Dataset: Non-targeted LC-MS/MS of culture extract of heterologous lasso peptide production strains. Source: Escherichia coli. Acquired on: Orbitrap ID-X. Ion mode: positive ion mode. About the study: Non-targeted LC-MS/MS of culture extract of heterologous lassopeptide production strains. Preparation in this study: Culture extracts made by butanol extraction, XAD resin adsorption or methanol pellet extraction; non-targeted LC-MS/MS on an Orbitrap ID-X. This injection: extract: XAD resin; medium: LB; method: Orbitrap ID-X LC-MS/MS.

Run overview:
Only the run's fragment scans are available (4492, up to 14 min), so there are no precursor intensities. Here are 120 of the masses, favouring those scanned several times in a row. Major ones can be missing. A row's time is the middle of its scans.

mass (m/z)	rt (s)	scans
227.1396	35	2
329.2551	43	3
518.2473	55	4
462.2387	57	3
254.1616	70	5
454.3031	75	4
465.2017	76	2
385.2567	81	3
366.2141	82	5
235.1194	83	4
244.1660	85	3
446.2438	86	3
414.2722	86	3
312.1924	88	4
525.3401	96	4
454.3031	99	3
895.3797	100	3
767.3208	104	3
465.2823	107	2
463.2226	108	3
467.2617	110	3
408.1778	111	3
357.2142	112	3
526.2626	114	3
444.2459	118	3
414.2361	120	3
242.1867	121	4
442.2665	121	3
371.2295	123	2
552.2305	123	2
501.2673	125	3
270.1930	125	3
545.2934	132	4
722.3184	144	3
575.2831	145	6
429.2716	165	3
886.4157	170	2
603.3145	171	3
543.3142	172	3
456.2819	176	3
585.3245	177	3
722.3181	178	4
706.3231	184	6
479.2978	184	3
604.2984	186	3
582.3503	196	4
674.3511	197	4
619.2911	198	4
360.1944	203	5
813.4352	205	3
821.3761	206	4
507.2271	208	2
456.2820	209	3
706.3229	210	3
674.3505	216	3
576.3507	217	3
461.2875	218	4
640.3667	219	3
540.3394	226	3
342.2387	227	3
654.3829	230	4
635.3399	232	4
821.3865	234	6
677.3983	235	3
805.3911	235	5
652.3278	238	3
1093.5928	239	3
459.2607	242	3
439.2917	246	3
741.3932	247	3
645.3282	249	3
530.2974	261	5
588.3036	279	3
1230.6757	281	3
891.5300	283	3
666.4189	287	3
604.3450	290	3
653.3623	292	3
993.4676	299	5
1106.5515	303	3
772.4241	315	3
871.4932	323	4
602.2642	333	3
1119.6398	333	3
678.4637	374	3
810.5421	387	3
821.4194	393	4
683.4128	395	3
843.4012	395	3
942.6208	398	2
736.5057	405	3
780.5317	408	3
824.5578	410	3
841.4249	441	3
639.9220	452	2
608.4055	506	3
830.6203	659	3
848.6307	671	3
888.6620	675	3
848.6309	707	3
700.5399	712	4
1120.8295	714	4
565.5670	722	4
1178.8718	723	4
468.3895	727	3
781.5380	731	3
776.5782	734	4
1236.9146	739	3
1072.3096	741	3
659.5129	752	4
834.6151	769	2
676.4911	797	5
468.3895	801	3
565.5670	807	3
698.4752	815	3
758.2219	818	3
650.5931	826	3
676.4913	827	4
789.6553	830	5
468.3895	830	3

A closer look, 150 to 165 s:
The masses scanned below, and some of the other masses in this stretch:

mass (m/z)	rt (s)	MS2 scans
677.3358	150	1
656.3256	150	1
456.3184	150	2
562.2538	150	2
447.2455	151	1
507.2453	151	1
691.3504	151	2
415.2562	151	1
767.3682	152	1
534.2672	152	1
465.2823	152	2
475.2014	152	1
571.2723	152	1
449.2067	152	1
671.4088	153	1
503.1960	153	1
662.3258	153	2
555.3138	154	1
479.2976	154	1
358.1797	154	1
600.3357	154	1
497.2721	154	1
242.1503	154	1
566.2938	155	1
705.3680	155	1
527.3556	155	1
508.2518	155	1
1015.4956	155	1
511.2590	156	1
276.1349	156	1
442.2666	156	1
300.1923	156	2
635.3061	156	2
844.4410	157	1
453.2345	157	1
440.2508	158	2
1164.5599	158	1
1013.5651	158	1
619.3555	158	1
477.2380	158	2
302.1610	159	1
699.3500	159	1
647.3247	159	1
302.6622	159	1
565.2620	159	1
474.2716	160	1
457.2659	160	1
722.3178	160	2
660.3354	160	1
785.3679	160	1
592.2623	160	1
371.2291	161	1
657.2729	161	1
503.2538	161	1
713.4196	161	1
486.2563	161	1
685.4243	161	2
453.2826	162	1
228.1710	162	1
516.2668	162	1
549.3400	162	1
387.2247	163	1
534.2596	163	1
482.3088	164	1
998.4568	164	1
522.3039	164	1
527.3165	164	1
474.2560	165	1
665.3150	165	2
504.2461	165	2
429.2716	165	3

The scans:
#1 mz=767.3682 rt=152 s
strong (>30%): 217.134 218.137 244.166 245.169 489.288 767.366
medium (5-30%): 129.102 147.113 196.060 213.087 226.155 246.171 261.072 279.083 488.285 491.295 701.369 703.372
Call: Low-mass fragments fit 147.113 C6H15N2O2+, 129.102 C6H13N2O+.

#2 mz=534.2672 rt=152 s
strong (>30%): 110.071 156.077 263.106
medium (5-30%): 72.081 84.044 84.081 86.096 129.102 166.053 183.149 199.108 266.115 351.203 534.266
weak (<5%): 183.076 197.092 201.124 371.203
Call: Best ion formula, uncertain: C24H36N7O7+. (p = 0.54).
Peaks: m/z 534.266 precursor; m/z 371.203 C15H27N6O5+; m/z 351.203 C17H27N4O4+; m/z 266.115 C13H12N7+; m/z 263.106 C18H15O2+; m/z 199.108 C9H15N2O3+; m/z 183.149 C10H19N2O+; m/z 183.076 C8H11N2O3+; m/z 156.077 C6H10N3O2+; m/z 129.102 C6H13N2O+; m/z 110.071 C5H8N3+; m/z 86.096 C5H12N+; m/z 84.081 C5H10N+; m/z 84.044 C4H6NO+; m/z 72.081 C4H10N+

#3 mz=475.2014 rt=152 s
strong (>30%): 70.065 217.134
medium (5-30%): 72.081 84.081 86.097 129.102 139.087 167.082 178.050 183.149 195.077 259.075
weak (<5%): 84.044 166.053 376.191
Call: Best ion formula, uncertain: C23H31N4O5S+. (p = 0.56).
Peaks: m/z 217.134 C13H17N2O+; m/z 195.077 C9H11N2O3+; m/z 183.149 C10H19N2O+; m/z 178.050 C9H8NO3+; m/z 167.082 C8H11N2O2+; m/z 166.053 C5H12NO3S+; m/z 139.087 C7H11N2O+; m/z 129.102 C6H13N2O+; m/z 86.097 C5H12N+; m/z 84.081 C5H10N+; m/z 72.081 C4H10N+; m/z 70.065 C4H8N+

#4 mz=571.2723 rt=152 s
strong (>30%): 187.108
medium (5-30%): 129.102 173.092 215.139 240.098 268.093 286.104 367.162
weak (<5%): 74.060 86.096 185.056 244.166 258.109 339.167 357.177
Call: C24H39N6O10+; most likely C24H38N6O10 as [M+H]+. No structure assigned. (p = 0.81).
Peaks: m/z 367.162 C16H23N4O6+; m/z 339.167 C15H23N4O5+; m/z 286.104 C11H16N3O6+; m/z 268.093 C11H14N3O5+; m/z 258.109 C10H16N3O5+; m/z 240.098 C10H14N3O4+; m/z 215.139 C10H19N2O3+; m/z 187.108 C8H15N2O3+; m/z 173.092 C7H13N2O3+; m/z 129.102 C6H13N2O+; m/z 86.096 C5H12N+; m/z 74.060 C3H8NO+

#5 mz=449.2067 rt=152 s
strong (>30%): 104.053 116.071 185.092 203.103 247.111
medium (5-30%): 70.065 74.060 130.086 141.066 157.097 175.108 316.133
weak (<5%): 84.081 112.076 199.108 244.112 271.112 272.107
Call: [M+H]+ of C18H32N4O7S; a weak lead is CSCCC(NC(=O)C(NC(=O)C(N)C(C)O)C(C)O)C(=O)N1CCCC1C(=O)O or something close to it. (p = 0.55).
Peaks: m/z 316.133 C13H22N3O4S+; m/z 271.112 C12H19N2O3S+; m/z 247.111 C10H19N2O3S+; m/z 203.103 C8H15N2O4+; m/z 199.108 C9H15N2O3+; m/z 185.092 C8H13N2O3+; m/z 175.108 C7H15N2O3+; m/z 157.097 C7H13N2O2+; m/z 141.066 C6H9N2O2+; m/z 130.086 C6H12NO2+; m/z 116.071 C5H10NO2+; m/z 112.076 C6H10NO+; m/z 104.053 C4H10NS+; m/z 74.060 C3H8NO+; m/z 70.065 C4H8N+

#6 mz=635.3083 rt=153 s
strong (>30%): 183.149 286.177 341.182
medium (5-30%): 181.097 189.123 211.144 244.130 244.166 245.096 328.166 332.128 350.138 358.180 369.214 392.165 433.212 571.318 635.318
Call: Not annotated.

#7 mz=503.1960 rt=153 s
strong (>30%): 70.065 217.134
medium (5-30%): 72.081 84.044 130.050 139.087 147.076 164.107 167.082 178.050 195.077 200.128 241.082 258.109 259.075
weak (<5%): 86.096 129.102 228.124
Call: Low-mass fragments fit 167.082 C8H11N2O2+, 164.107 C10H14NO+, 147.076 C5H11N2O3+, 139.087 C7H11N2O+, 130.050 C5H8NO3+, 84.044 C4H6NO+, 72.081 C4H10N+, 70.065 C4H8N+.

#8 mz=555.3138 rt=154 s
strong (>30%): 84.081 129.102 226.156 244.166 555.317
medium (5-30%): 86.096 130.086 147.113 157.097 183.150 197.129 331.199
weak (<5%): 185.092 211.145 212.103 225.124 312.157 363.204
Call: C25H43N6O8+; most likely C25H42N6O8 as [M+H]+. No structure assigned. A better scan would help confirm this. (p = 0.81).
Peaks: m/z 555.317 precursor; m/z 244.166 C11H22N3O3+; m/z 226.156 C11H20N3O2+; m/z 225.124 C11H17N2O3+; m/z 212.103 C9H14N3O3+; m/z 197.129 C10H17N2O2+; m/z 185.092 C8H13N2O3+; m/z 183.150 C10H19N2O+; m/z 157.097 C7H13N2O2+; m/z 147.113 C6H15N2O2+; m/z 130.086 C6H12NO2+; m/z 129.102 C6H13N2O+; m/z 86.096 C5H12N+; m/z 84.081 C5H10N+

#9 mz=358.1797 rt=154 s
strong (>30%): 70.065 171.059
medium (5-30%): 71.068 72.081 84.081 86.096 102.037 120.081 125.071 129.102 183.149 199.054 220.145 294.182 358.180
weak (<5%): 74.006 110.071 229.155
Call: Ranked ion formulas (unconfirmed): C16H28N3O4S+, score 0.48. Low-mass fragments fit 129.102 C6H13N2O+, 125.071 C6H9N2O+, 120.081 C8H10N+, 86.096 C5H12N+, 84.081 C5H10N+, 72.081 C4H10N+, 70.065 C4H8N+.

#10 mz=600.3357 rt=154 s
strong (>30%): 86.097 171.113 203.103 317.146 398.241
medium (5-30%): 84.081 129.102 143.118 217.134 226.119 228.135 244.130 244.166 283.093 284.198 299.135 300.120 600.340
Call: Best ion formula, uncertain: C26H46N7O9+. (p = 0.54).
Peaks: m/z 600.340 precursor; m/z 317.146 C12H21N4O6+; m/z 299.135 C12H19N4O5+; m/z 284.198 C14H26N3O3+; m/z 244.166 C11H22N3O3+; m/z 228.135 C10H18N3O3+; m/z 226.119 C10H16N3O3+; m/z 217.134 C13H17N2O+; m/z 171.113 C8H15N2O2+; m/z 143.118 C7H15N2O+; m/z 129.102 C6H13N2O+; m/z 86.097 C5H12N+; m/z 84.081 C5H10N+

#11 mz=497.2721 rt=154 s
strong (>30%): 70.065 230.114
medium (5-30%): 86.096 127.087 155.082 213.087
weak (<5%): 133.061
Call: [M+H]+ of C22H36N6O7; a weak lead is CCC(C)C(NC(=O)C1CCCN1C(=O)CN)C(=O)N1CCCC1C(=O)NC(CC(N)=O)C(=O)O or something close to it. (p = 0.52). Likely class: Polypeptides.
Candidates for C22H36N6O7 [M+H]+, with the chance of each: CCC(C)C(NC(=O)C1CCCN1C(=O)CN)C(=O)N1CCCC1C(=O)NC(CC(N)=O)C(=O)O, p=0.20; CC(C)CC(NC(=O)C1CCCN1C(=O)CN)C(=O)N1CCCC1C(=O)NC(CC(N)=O)C(=O)O (in silico), p=0.06; other, p=0.74
Peaks: m/z 230.114 C9H16N3O4+; m/z 213.087 C9H13N2O4+; m/z 155.082 C7H11N2O2+; m/z 133.061 C4H9N2O3+; m/z 127.087 C6H11N2O+; m/z 86.096 C5H12N+; m/z 70.065 C4H8N+

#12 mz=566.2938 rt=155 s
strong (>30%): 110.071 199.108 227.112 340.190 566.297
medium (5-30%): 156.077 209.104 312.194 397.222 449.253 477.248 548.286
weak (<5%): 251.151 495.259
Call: Ranked ion formulas (unconfirmed): C25H40N7O8+, score 0.09. Low-mass fragments fit 110.071 C5H8N3+.

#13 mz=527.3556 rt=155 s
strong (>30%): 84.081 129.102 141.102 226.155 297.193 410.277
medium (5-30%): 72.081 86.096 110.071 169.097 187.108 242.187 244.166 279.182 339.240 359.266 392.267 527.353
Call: Best ion formula, uncertain: C25H47N6O6+. (p = 0.81).
Peaks: m/z 527.353 precursor; m/z 410.277 C20H36N5O4+; m/z 392.267 C20H34N5O3+; m/z 359.266 C17H35N4O4+; m/z 339.240 C17H31N4O3+; m/z 297.193 C14H25N4O3+; m/z 279.182 C14H23N4O2+; m/z 244.166 C11H22N3O3+; m/z 242.187 C12H24N3O2+; m/z 226.155 C11H20N3O2+; m/z 187.108 C8H15N2O3+; m/z 169.097 C8H13N2O2+; m/z 141.102 C7H13N2O+; m/z 129.102 C6H13N2O+; m/z 110.071 C5H8N3+; m/z 86.096 C5H12N+; m/z 84.081 C5H10N+; m/z 72.081 C4H10N+

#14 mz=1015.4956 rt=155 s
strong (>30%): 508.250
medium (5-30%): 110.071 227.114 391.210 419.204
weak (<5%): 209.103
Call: C44H67N14O14+; most likely C22H33N7O7 as [2M+H]+. No structure assigned. Another ion of the same compound would help confirm this. (p = 0.80).
Peaks: m/z 227.114 C9H15N4O3+; m/z 110.071 C5H8N3+

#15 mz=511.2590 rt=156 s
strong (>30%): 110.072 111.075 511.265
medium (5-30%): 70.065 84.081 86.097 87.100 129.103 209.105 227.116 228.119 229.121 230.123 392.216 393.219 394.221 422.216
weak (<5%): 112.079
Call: Low-mass fragments fit 86.097 C5H12N+, 84.081 C5H10N+, 70.065 C4H8N+.

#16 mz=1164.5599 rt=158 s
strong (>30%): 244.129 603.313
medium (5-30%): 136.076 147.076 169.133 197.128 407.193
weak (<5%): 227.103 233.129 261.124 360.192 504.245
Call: Low-mass fragments fit 169.133 C9H17N2O+, 147.076 C5H11N2O3+, 136.076 C8H10NO+.

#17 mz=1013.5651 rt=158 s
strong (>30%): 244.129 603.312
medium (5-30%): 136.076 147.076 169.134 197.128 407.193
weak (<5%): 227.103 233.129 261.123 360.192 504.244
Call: Low-mass fragments fit 169.134 C9H17N2O+, 147.076 C5H11N2O3+, 136.076 C8H10NO+.

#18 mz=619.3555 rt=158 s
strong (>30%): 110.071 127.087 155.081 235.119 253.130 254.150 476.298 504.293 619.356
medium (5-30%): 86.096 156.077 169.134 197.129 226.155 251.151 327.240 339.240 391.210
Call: Ranked ion formulas (unconfirmed): C28H51N4O11+, score 0.20. Low-mass fragments fit 169.134 C9H17N2O+, 156.077 C6H10N3O2+, 155.081 C7H11N2O2+, 127.087 C6H11N2O+, 110.071 C5H8N3+, 86.096 C5H12N+.

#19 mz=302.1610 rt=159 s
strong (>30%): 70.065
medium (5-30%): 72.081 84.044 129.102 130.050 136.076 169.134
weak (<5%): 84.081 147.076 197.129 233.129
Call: Ranked ion formulas (unconfirmed): C14H24NO6+, score 0.16. Low-mass fragments fit 169.134 C9H17N2O+, 136.076 C8H10NO+, 130.050 C5H8NO3+, 129.102 C6H13N2O+, 84.044 C4H6NO+, 72.081 C4H10N+, 70.065 C4H8N+.

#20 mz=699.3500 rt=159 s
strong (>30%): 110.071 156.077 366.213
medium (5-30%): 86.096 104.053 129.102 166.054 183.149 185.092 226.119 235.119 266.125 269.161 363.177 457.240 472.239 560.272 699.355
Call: Low-mass fragments fit 156.077 C6H10N3O2+, 129.102 C6H13N2O+, 110.071 C5H8N3+, 86.096 C5H12N+.

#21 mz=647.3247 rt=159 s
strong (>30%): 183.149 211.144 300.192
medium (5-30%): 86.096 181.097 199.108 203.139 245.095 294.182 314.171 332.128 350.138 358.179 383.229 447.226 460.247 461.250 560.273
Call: C27H47N6O12+; most likely C27H46N6O12 as [M+H]+. No structure assigned. A better scan would help confirm this. (p = 0.87).
Peaks: m/z 461.250 C21H37N2O9+; m/z 447.226 C24H33NO7+•; m/z 383.229 C18H31N4O5+; m/z 350.138 C21H20NO4+; m/z 332.128 C21H18NO3+; m/z 314.171 C14H24N3O5+; m/z 300.192 C14H26N3O4+; m/z 294.182 C15H24N3O3+; m/z 245.095 C18H13O+; m/z 211.144 C11H19N2O2+; m/z 203.139 C9H19N2O3+; m/z 199.108 C9H15N2O3+; m/z 183.149 C10H19N2O+; m/z 181.097 C9H13N2O2+; m/z 86.096 C5H12N+

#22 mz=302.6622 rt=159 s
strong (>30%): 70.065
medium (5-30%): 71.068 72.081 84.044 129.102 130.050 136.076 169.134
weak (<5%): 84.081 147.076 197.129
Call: Low-mass fragments fit 84.044 C4H6NO+, 72.081 C4H10N+, 70.065 C4H8N+.

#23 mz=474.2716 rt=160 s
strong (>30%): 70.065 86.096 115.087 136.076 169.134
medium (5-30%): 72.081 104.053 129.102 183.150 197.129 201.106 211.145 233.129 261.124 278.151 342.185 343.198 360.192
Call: C24H36N5O5+; most likely C24H35N5O5 as [M+H]+. No structure assigned. (p = 0.97).
Candidates for C24H35N5O5 [M+H]+, with the chance of each: CC(C)C(N)C(=O)N1CCCC1C(=O)NC(Cc1ccc(O)cc1)C(=O)N1CCCC1C(N)=O (in silico), p=0.06; CC(C)C(NC(=O)C1CCCN1C(=O)C(N)Cc1ccc(O)cc1)C(=O)N1CCCC1C(N)=O, p=0.04; other, p=0.90
Peaks: m/z 360.192 C19H26N3O4+; m/z 343.198 C15H27N4O5+; m/z 342.185 C22H22N4+•; m/z 278.151 C14H20N3O3+; m/z 261.124 C14H17N2O3+; m/z 233.129 C13H17N2O2+; m/z 211.145 C11H19N2O2+; m/z 197.129 C10H17N2O2+; m/z 183.150 C10H19N2O+; m/z 169.134 C9H17N2O+; m/z 136.076 C8H10NO+; m/z 129.102 C6H13N2O+; m/z 115.087 C5H11N2O+; m/z 86.096 C5H12N+; m/z 72.081 C4H10N+; m/z 70.065 C4H8N+

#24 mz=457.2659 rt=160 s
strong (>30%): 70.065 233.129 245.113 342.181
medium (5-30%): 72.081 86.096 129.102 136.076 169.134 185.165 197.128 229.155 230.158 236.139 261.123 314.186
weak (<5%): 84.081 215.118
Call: C21H37N4O7+; most likely C21H36N4O7 as [M+H]+. No structure assigned. (p = 0.92).
Peaks: m/z 342.181 C19H24N3O3+; m/z 314.186 C18H24N3O2+; m/z 245.113 C10H17N2O5+; m/z 236.139 C12H18N3O2+; m/z 233.129 C13H17N2O2+; m/z 229.155 C11H21N2O3+; m/z 197.128 C10H17N2O2+; m/z 185.165 C10H21N2O+; m/z 169.134 C9H17N2O+; m/z 136.076 C8H10NO+; m/z 129.102 C6H13N2O+; m/z 86.096 C5H12N+; m/z 72.081 C4H10N+; m/z 70.065 C4H8N+

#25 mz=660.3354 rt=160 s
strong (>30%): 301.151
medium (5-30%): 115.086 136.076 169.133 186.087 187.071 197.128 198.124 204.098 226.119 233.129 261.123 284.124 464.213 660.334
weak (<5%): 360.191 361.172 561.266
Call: Low-mass fragments fit 169.133 C9H17N2O+, 136.076 C8H10NO+, 115.086 C5H11N2O+.

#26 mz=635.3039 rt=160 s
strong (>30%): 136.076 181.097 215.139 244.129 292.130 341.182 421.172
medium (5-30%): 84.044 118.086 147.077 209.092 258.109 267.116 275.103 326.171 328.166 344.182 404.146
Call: C29H43N6O10+; most likely C29H42N6O10 as [M+H]+. No structure assigned. (p = 0.99).
Candidates for C29H42N6O10 [M+H]+, with the chance of each: CC(C)C(NC(=O)C1CCCN1C(=O)C(CCC(=O)O)NC(=O)C(CCC(N)=O)NC(=O)C(N)Cc1ccc(O)cc1)C(=O)O (in silico), p=0.23; other, p=0.77
Peaks: m/z 421.172 C19H25N4O7+; m/z 404.146 C19H22N3O7+; m/z 344.182 C15H26N3O6+; m/z 341.182 C15H25N4O5+; m/z 328.166 C18H22N3O3+; m/z 326.171 C15H24N3O5+; m/z 292.130 C14H18N3O4+; m/z 267.116 C21H15+; m/z 258.109 C10H16N3O5+; m/z 244.129 C10H18N3O4+; m/z 215.139 C10H19N2O3+; m/z 209.092 C10H13N2O3+; m/z 181.097 C9H13N2O2+; m/z 147.077 C5H11N2O3+; m/z 136.076 C8H10NO+; m/z 118.086 C5H12NO2+; m/z 84.044 C4H6NO+

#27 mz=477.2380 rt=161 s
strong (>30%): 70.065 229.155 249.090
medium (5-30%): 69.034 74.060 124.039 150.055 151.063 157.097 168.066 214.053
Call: The ion is C20H37N4O7S+. (p = 0.97).
Peaks: m/z 229.155 C11H21N2O3+; m/z 214.053 C9H12NO3S+; m/z 168.066 C8H10NO3+; m/z 157.097 C7H13N2O2+; m/z 151.063 C8H9NO2+•; m/z 150.055 C8H8NO2+; m/z 124.039 C6H6NO2+; m/z 74.060 C3H8NO+; m/z 70.065 C4H8N+; m/z 69.034 C4H5O+

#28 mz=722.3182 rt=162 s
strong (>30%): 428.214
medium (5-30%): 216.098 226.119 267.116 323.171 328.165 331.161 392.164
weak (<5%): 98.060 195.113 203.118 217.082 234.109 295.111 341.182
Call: Best ion formula, uncertain: C32H48N7O10S+. (p = 0.67).
Candidates for C32H47N7O10S [M+H]+, with the chance of each: CS(=O)CCC(N)C(=O)NC(Cc1ccccc1)C(=O)N1CCCC1C(=O)N1CCCC1C(=O)NC(CCC(N)=O)C(=O)NC(CO)C(=O)O (in silico), p=0.10; other, p=0.90
Peaks: m/z 428.214 C18H30N5O7+; m/z 226.119 C10H16N3O3+; m/z 217.082 C8H13N2O5+; m/z 216.098 C8H14N3O4+

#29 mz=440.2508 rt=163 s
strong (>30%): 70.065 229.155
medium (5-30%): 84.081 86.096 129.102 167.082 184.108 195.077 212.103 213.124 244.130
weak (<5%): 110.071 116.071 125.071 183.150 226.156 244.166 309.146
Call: C20H34N5O6+; most likely C20H33N5O6 as [M+H]+. No structure assigned. (p = 0.98).
Peaks: m/z 244.166 C11H22N3O3+; m/z 244.130 C10H18N3O4+; m/z 229.155 C11H21N2O3+; m/z 213.124 C10H17N2O3+; m/z 212.103 C9H14N3O3+; m/z 195.077 C9H11N2O3+; m/z 184.108 C8H14N3O2+; m/z 167.082 C8H11N2O2+; m/z 129.102 C6H13N2O+; m/z 125.071 C6H9N2O+; m/z 116.071 C5H10NO2+; m/z 110.071 C5H8N3+; m/z 86.096 C5H12N+; m/z 84.081 C5H10N+; m/z 70.065 C4H8N+

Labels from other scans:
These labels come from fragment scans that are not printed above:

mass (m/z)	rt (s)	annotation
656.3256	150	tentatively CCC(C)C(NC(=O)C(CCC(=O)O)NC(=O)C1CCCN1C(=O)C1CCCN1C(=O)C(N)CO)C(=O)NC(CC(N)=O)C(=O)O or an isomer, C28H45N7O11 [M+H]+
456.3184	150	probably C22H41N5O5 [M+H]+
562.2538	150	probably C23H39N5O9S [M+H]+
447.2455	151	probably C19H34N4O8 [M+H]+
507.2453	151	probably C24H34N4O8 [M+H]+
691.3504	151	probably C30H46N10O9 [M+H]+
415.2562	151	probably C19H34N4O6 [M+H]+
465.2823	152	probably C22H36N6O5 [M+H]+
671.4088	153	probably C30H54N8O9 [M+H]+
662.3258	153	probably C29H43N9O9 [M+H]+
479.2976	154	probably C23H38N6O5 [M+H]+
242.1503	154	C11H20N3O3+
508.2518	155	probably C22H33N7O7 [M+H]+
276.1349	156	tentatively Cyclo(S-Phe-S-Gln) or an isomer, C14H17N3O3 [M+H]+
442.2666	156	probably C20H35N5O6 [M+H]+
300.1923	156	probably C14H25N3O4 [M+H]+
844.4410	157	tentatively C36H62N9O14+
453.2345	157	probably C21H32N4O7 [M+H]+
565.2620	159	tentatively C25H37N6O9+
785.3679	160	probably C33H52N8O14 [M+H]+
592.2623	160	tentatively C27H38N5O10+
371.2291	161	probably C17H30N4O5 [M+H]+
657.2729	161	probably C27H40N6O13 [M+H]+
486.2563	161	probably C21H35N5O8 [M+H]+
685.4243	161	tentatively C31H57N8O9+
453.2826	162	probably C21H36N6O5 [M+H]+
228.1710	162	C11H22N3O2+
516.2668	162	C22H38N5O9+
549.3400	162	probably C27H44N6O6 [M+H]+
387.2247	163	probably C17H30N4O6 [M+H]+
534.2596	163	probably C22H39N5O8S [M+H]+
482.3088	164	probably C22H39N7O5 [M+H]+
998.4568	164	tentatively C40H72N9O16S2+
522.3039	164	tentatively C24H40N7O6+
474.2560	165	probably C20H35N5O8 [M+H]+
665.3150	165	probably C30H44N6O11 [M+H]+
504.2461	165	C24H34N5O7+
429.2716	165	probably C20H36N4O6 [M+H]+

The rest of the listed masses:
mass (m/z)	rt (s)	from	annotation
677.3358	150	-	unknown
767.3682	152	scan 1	unknown
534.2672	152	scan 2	tentatively C24H36N7O7+
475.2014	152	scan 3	tentatively C23H31N4O5S+
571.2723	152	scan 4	probably C24H38N6O10 [M+H]+
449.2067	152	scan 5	tentatively CSCCC(NC(=O)C(NC(=O)C(N)C(C)O)C(C)O)C(=O)N1CCCC1C(=O)O or an isomer, C18H32N4O7S [M+H]+
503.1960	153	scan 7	unknown
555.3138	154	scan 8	probably C25H42N6O8 [M+H]+
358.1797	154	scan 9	unknown
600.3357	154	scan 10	tentatively C26H46N7O9+
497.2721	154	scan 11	tentatively CCC(C)C(NC(=O)C1CCCN1C(=O)CN)C(=O)N1CCCC1C(=O)NC(CC(N)=O)C(=O)O or an isomer, C22H36N6O7 [M+H]+
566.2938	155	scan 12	unknown
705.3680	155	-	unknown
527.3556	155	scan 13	tentatively C25H47N6O6+
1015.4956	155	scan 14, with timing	probably [2M+H]+ of the molecule that gives 508.2518 (C22H33N7O7)
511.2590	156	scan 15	unknown
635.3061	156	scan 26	probably C29H42N6O10 [M+H]+
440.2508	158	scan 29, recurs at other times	probably C20H33N5O6 [M+H]+ (perhaps background, or a peak's tail)
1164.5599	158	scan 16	unknown
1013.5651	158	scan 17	unknown
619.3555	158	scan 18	unknown
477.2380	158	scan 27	C20H37N4O7S+
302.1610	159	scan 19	unknown
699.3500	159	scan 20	unknown
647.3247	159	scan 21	probably C27H46N6O12 [M+H]+
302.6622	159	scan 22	unknown
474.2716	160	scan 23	probably C24H35N5O5 [M+H]+
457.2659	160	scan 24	probably C21H36N4O7 [M+H]+
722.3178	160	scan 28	tentatively C32H48N7O10S+
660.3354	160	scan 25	unknown
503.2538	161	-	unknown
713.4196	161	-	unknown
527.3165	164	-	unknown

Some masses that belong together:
- At 155 s, 2 masses probably come from one molecule, C22H33N7O7: 508.2518 [M+H]+ and 1015.4956 [2M+H]+.